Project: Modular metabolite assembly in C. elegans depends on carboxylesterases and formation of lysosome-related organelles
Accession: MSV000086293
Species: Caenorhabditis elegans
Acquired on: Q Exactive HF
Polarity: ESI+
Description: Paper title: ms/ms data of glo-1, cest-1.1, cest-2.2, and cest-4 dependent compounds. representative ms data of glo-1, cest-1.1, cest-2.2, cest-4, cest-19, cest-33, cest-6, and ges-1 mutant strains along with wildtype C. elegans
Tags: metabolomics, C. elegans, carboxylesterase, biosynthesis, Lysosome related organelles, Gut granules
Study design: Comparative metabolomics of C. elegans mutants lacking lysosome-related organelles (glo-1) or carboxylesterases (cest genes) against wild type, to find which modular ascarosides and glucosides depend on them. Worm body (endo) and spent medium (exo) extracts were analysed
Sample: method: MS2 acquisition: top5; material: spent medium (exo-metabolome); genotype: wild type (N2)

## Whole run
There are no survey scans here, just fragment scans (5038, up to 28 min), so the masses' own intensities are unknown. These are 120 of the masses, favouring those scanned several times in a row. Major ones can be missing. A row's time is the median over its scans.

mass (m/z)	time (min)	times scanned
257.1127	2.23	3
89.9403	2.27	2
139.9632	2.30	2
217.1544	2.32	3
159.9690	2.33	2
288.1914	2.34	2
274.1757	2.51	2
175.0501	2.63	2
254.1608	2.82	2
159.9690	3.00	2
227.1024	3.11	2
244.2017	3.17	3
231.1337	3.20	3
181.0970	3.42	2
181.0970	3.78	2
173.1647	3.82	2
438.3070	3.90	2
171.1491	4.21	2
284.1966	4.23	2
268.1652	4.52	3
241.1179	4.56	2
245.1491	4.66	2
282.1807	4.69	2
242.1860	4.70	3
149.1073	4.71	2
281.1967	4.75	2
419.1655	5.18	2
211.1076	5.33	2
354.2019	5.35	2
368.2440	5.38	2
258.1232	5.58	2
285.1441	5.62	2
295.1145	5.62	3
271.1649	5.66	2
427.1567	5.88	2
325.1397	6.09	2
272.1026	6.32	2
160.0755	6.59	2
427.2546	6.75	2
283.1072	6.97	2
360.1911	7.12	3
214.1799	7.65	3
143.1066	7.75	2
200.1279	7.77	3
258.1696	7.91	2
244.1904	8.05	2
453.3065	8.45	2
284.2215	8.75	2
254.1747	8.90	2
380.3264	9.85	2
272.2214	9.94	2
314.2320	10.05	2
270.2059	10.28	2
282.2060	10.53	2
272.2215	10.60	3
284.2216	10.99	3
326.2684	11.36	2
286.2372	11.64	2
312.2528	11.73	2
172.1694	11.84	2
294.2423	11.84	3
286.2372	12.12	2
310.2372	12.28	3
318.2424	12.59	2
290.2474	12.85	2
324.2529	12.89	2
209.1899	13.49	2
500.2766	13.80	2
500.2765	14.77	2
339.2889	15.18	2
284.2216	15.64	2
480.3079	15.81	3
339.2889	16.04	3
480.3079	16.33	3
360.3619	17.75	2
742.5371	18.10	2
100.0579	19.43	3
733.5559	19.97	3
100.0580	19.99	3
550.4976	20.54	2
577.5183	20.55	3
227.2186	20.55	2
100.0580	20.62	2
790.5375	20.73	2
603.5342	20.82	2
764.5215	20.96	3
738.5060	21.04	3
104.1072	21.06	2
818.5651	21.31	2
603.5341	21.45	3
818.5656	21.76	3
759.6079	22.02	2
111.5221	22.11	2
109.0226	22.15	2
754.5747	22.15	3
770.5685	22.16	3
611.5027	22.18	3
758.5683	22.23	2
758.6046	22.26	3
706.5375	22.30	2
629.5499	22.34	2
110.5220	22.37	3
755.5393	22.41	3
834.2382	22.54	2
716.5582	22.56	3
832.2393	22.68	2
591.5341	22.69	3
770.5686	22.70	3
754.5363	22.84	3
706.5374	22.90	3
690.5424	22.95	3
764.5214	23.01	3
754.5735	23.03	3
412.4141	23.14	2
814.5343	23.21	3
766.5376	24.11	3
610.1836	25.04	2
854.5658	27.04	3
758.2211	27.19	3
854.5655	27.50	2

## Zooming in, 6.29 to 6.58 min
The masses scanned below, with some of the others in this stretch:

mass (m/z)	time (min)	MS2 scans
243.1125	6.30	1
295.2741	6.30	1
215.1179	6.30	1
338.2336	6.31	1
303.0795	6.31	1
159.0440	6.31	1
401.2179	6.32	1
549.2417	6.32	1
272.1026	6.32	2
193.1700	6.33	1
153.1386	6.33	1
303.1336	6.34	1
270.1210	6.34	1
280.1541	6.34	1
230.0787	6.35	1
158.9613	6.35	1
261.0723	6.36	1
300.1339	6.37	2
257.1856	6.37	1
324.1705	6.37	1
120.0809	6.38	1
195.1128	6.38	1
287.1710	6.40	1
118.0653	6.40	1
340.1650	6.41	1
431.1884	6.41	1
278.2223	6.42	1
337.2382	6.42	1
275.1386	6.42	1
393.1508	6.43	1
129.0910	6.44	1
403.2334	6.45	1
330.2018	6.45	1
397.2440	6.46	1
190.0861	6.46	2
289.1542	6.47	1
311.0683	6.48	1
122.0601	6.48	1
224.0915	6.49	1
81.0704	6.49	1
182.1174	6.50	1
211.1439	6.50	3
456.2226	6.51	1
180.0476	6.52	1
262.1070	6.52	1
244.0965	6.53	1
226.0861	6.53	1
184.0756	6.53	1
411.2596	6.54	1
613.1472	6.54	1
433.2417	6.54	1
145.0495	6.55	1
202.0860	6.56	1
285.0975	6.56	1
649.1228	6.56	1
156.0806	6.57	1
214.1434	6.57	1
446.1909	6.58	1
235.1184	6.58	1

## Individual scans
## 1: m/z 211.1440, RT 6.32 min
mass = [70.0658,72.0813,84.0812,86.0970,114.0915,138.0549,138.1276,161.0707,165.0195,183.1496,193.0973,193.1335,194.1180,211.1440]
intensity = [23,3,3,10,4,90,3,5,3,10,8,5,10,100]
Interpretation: Likely formula C11H18N2O2 ([M+H]+, ion C11H19N2O2+).
Ranked candidates for C11H18N2O2 [M+H]+: Cyclo(proline-leucine), CC(C)CC1NC(=O)C2CCCN2C1=O: 46%; something else: 54%

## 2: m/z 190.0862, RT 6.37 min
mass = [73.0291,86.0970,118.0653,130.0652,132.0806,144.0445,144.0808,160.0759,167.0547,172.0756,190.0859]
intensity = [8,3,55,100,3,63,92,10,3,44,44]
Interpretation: Likely formula C11H11NO2 ([M+H]+, ion C11H12NO2+). Likely class: Indoles and derivatives.
Ranked candidates for C11H11NO2 [M+H]+: 2-hydroxy-3-(1H-indol-3-yl)propanal, O=CC(O)Cc1c[nH]c2ccccc12: 16%; 2-hydroxy-3-(1H-indol-2-yl)propanal, O=CC(O)Cc1cc2ccccc2[nH]1: 5%; something else: 79%

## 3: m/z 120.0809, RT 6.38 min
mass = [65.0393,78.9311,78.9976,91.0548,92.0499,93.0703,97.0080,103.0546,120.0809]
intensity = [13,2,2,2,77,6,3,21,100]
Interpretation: Peaks explained: 103.0546 C8H7+, 93.0703 C7H9+, 92.0499 C6H6N+, 65.0393 C5H5+. The ion is C8H10N+.

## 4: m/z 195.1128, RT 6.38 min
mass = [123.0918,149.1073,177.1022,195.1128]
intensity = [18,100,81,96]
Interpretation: Fragment formulas: 177.1022 C10H13N2O+, 149.1073 C9H13N2+. The ion is C10H15N2O2+.
Ranked candidates for C10H14N2O2 [M+H]+: 3-ethyl-4-(1H-imidazol-5-ylmethyl)oxolan-2-one, CCC1C(=O)OCC1Cc1cnc[nH]1: 11%; Laccarin, CC(O)=C1C(O)=NC2C1=NCCC2C: 7%; 3-(4,5,6,7-tetrahydro-1H-benzimidazol-2-yl)propanoic acid, O=C(O)CCc1nc2c([nH]1)CCCC2: 4%; something else: 78%

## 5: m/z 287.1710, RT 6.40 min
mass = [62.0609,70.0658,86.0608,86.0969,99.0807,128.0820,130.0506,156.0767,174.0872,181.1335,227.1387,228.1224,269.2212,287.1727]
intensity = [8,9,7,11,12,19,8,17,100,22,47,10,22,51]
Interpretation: Likely formula C12H22N4O4 ([M+H]+, ion C12H23N4O4+).

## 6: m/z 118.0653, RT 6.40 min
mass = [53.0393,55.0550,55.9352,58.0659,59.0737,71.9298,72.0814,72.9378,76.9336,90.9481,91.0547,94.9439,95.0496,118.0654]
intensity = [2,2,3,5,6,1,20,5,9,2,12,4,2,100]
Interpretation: The ion is C8H8N+. This scan alone may not settle the call.

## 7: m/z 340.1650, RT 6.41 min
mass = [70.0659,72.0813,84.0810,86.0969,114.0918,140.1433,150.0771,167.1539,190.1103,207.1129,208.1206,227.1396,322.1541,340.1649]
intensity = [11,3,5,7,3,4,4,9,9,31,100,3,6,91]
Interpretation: Formula only (level 4): C19H21N3O3, [M+H]+.

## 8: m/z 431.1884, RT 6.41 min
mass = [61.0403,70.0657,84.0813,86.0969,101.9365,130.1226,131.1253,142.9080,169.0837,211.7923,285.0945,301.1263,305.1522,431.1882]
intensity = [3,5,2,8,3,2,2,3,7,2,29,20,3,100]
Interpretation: Low-mass fragments fit 130.1226 C7H16NO+, 86.0969 C5H12N+, 84.0813 C5H10N+, 70.0657 C4H8N+.

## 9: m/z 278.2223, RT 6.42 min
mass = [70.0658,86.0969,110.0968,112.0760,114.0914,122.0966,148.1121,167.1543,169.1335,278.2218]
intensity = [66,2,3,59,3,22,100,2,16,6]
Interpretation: Formula candidates: C16H28N3O+ 0.86. Top candidate: [M+H]+ of C16H27N3O. Low-mass fragments fit 148.1121 C10H14N+, 122.0966 C8H12N+, 112.0760 C6H10NO+, 70.0658 C4H8N+.

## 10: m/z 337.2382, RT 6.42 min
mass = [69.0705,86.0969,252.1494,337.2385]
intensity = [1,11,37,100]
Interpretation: Assigned product ions: 252.1494 C16H18N3+, 86.0969 C5H12N+. Ion formula probably C21H29N4+.

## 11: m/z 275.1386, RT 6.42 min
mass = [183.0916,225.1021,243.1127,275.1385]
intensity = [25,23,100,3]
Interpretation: Likely formula C15H18N2O3 ([M+H]+, ion C15H19N2O3+).

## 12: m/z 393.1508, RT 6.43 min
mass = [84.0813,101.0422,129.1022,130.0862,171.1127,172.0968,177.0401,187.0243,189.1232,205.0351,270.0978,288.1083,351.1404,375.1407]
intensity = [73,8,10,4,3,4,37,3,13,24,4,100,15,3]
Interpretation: Likely formula C16H28N2O5S2 ([M+H]+, ion C16H29N2O5S2+).

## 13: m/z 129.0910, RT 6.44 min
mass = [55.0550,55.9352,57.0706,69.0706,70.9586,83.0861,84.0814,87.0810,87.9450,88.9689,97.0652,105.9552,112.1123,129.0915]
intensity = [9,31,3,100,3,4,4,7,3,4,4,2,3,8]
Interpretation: Likely formula C7H12O2 ([M+H]+, ion C7H13O2+).

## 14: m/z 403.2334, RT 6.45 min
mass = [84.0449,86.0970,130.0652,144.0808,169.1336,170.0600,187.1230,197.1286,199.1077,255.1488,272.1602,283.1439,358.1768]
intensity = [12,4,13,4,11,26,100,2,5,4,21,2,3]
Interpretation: Fragment formulas: 187.1230 C12H15N2+, 170.0600 C11H8NO+, 130.0652 C9H8N+. Likely formula C21H30N4O4 ([M+H]+, ion C21H31N4O4+). Likely class: Carboxylic acids and derivatives.
Ranked candidates for C21H30N4O4 [M+H]+: CC(C)CC(NC(=O)C(Cc1c[nH]c2ccccc12)N(C)C)C(=O)NCC(=O)O (in silico): 12%; something else: 88%

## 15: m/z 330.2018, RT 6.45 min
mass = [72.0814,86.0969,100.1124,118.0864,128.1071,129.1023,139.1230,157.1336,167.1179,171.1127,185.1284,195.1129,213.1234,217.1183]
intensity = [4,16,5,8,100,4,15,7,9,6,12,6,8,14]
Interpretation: Likely formula C15H27N3O5 ([M+H]+, ion C15H28N3O5+). Likely class: Carboxylic acids and derivatives.

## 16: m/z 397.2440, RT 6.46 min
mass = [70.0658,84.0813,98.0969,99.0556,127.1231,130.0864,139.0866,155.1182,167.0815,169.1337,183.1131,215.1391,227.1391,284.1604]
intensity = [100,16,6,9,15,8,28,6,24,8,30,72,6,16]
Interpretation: Fragments: 284.1604 C13H22N3O4+, 215.1391 C10H19N2O3+, 183.1131 C9H15N2O2+, 167.0815 C8H11N2O2+, 139.0866 C7H11N2O+, 70.0658 C4H8N+. Likely formula C19H32N4O5 ([M+H]+, ion C19H33N4O5+).

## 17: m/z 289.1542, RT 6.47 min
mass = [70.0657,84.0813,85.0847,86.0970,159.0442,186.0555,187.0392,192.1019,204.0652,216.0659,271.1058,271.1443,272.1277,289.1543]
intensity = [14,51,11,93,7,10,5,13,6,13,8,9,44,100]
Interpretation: The ion is C16H21N2O3+.

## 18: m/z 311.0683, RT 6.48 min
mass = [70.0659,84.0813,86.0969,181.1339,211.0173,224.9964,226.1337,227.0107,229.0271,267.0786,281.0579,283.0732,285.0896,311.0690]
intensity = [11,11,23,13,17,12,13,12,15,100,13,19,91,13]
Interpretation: Likely iron adduct ion: FeC12H19N2O4+.

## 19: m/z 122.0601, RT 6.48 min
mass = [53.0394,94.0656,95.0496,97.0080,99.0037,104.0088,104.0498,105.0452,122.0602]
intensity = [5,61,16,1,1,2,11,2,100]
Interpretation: Likely formula C7H7NO ([M+H]+, ion C7H8NO+). Likely class: Benzene and substituted derivatives.
Ranked candidates for C7H7NO [M+H]+: Formanilide, O=CNc1ccccc1: 42%; 4-Aminobenzaldehyde, Nc1ccc(C=O)cc1: 12%; something else: 46%

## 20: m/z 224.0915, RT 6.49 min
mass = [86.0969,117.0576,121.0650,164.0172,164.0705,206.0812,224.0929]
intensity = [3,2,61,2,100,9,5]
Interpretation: The ion is C11H14NO4+. Likely class: Phenols.

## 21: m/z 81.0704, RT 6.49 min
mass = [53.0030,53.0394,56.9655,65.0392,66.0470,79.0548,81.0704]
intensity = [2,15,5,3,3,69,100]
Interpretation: Precursor loses C2H4 to 53.0394. Low-mass fragments fit 79.0548 C6H7+.

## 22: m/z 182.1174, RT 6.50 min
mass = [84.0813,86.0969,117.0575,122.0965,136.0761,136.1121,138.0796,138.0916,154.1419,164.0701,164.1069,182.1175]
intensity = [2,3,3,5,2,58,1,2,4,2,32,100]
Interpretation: Likely formula C10H15NO2 ([M+H]+, ion C10H16NO2+).

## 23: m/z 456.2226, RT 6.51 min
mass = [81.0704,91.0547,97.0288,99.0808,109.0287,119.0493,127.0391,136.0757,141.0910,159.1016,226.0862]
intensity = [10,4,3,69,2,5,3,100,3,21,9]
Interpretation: Ion formula probably C22H34NO9+. Another ion of the same compound would help confirm this.

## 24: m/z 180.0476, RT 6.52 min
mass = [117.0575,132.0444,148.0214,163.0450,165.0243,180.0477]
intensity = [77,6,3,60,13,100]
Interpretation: Likely formula C9H9NOS ([M+H]+, ion C9H10NOS+).
Ranked candidates for C9H9NOS [M+H]+: 3-methylsulfinyl-1H-indole, CS(=O)c1c[nH]c2ccccc12: 15%; something else: 85%

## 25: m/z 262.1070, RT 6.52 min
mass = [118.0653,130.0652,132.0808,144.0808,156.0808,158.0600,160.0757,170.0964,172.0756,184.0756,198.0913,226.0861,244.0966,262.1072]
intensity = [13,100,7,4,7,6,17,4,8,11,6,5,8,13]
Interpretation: The ion is C14H16NO4+.
Ranked candidates for C14H17NO5 [M+H-H2O]+: iglu#1, OCC1OC(n2ccc3ccccc32)C(O)C(O)C1O: 20%; 2-(1H-indol-3-ylmethyl)oxane-2,3,4,5-tetrol, OC1COC(O)(Cc2c[nH]c3ccccc23)C(O)C1O: 5%; something else: 75%

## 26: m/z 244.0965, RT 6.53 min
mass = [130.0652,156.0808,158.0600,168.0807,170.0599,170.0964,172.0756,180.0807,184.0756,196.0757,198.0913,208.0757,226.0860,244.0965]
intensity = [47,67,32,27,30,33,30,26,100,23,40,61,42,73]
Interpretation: Precursor loses H2O to 226.0860, 2 H2O to 208.0757, CH2O2 to 198.0913, C2H4O2 to 184.0756. Low-mass fragments fit 158.0600 C10H8NO+, 156.0808 C11H10N+, 130.0652 C9H8N+.

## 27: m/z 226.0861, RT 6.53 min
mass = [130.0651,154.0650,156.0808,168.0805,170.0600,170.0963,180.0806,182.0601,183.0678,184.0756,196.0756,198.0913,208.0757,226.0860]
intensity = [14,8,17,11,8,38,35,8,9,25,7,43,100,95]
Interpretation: Fragments: 208.0757 C14H10NO+, 198.0913 C13H12NO+. The ion is C14H12NO2+. Likely class: Indoles and derivatives.

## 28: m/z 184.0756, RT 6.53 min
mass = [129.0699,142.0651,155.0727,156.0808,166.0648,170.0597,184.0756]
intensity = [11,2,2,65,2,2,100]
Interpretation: Peaks explained: 156.0808 C11H10N+, 129.0699 C10H9+. The ion is C12H10NO+.

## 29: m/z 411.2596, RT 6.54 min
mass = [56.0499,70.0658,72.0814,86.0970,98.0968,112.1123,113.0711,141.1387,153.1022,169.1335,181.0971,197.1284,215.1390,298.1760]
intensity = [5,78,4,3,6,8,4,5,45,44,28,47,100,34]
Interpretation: Assigned product ions: 298.1760 C14H24N3O4+, 215.1390 C10H19N2O3+, 197.1284 C10H17N2O2+, 169.1335 C9H17N2O+, 153.1022 C8H13N2O+, 70.0658 C4H8N+. Likely formula C20H34N4O5 ([M+H]+, ion C20H35N4O5+). Likely class: Polypeptides.

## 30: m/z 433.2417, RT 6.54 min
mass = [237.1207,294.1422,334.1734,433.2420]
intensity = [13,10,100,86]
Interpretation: Appears at about the same time as scan 29, and the two masses fit one molecule, C20H34N4O5, as [M+H]+ there and [M+Na]+ here. That would make the ion C20H34N4NaO5+.

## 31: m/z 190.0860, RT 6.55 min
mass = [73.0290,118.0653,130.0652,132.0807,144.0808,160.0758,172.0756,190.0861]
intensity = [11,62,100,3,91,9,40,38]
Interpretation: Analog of Indolelactic acid (O=C(O)C(O)Cc1c[nH]c2ccccc12); mass difference -15.9949, -O. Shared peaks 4, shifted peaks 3. So [M+H]+ of C11H11NO2. The scaffold is a hypothesis.

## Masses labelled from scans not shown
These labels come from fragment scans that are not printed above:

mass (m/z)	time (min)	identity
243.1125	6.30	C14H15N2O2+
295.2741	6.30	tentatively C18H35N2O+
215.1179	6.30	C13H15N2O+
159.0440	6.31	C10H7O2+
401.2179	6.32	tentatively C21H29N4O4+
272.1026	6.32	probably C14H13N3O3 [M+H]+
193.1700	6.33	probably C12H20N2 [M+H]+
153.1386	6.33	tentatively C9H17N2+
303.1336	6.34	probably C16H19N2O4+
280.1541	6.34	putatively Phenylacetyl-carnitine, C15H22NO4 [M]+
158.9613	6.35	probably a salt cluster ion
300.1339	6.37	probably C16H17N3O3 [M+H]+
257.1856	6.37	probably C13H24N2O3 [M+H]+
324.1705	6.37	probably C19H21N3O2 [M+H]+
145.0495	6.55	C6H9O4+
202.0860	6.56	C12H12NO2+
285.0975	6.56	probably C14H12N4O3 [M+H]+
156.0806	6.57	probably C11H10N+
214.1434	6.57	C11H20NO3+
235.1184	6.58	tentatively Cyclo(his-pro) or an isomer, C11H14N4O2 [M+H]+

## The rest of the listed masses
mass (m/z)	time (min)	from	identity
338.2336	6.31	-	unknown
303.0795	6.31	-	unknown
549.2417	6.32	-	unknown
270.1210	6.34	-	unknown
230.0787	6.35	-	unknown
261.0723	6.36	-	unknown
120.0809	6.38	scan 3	C8H10N+
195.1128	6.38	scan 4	C10H15N2O2+
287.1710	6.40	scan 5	probably C12H22N4O4 [M+H]+
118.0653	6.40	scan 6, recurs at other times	probably C8H8N+ (perhaps background, or a peak's tail)
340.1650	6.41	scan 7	probably C19H21N3O3 [M+H]+
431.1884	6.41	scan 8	unknown
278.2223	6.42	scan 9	unknown
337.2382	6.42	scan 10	tentatively C21H29N4+
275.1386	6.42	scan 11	probably C15H18N2O3 [M+H]+
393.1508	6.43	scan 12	probably C16H28N2O5S2 [M+H]+
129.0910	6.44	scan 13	probably C7H12O2 [M+H]+
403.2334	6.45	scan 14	probably C21H30N4O4 [M+H]+
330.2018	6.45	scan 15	probably C15H27N3O5 [M+H]+
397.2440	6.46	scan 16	probably C19H32N4O5 [M+H]+
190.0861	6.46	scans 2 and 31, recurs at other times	probably C11H11NO2 [M+H]+ (perhaps background, or a peak's tail)
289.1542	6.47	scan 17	C16H21N2O3+
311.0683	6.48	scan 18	probably an iron adduct ion
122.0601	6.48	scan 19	probably C7H7NO [M+H]+
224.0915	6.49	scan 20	C11H14NO4+
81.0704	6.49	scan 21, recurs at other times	unknown (perhaps background, or a peak's tail)
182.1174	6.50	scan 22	probably C10H15NO2 [M+H]+
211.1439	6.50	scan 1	probably C11H18N2O2 [M+H]+
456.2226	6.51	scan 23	tentatively C22H34NO9+
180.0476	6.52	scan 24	probably C9H9NOS [M+H]+
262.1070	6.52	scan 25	C14H16NO4+
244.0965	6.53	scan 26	unknown
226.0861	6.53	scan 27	C14H12NO2+
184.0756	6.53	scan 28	C12H10NO+
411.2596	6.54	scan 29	probably C20H34N4O5 [M+H]+
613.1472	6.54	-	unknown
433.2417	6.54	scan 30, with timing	probably [M+Na]+ of the molecule that gives 411.2596 (C20H34N4O5)
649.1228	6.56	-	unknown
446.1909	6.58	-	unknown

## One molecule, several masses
- At 6.54 min, 2 masses probably come from one molecule, C20H34N4O5: 411.2596 [M+H]+ and 433.2417 [M+Na]+.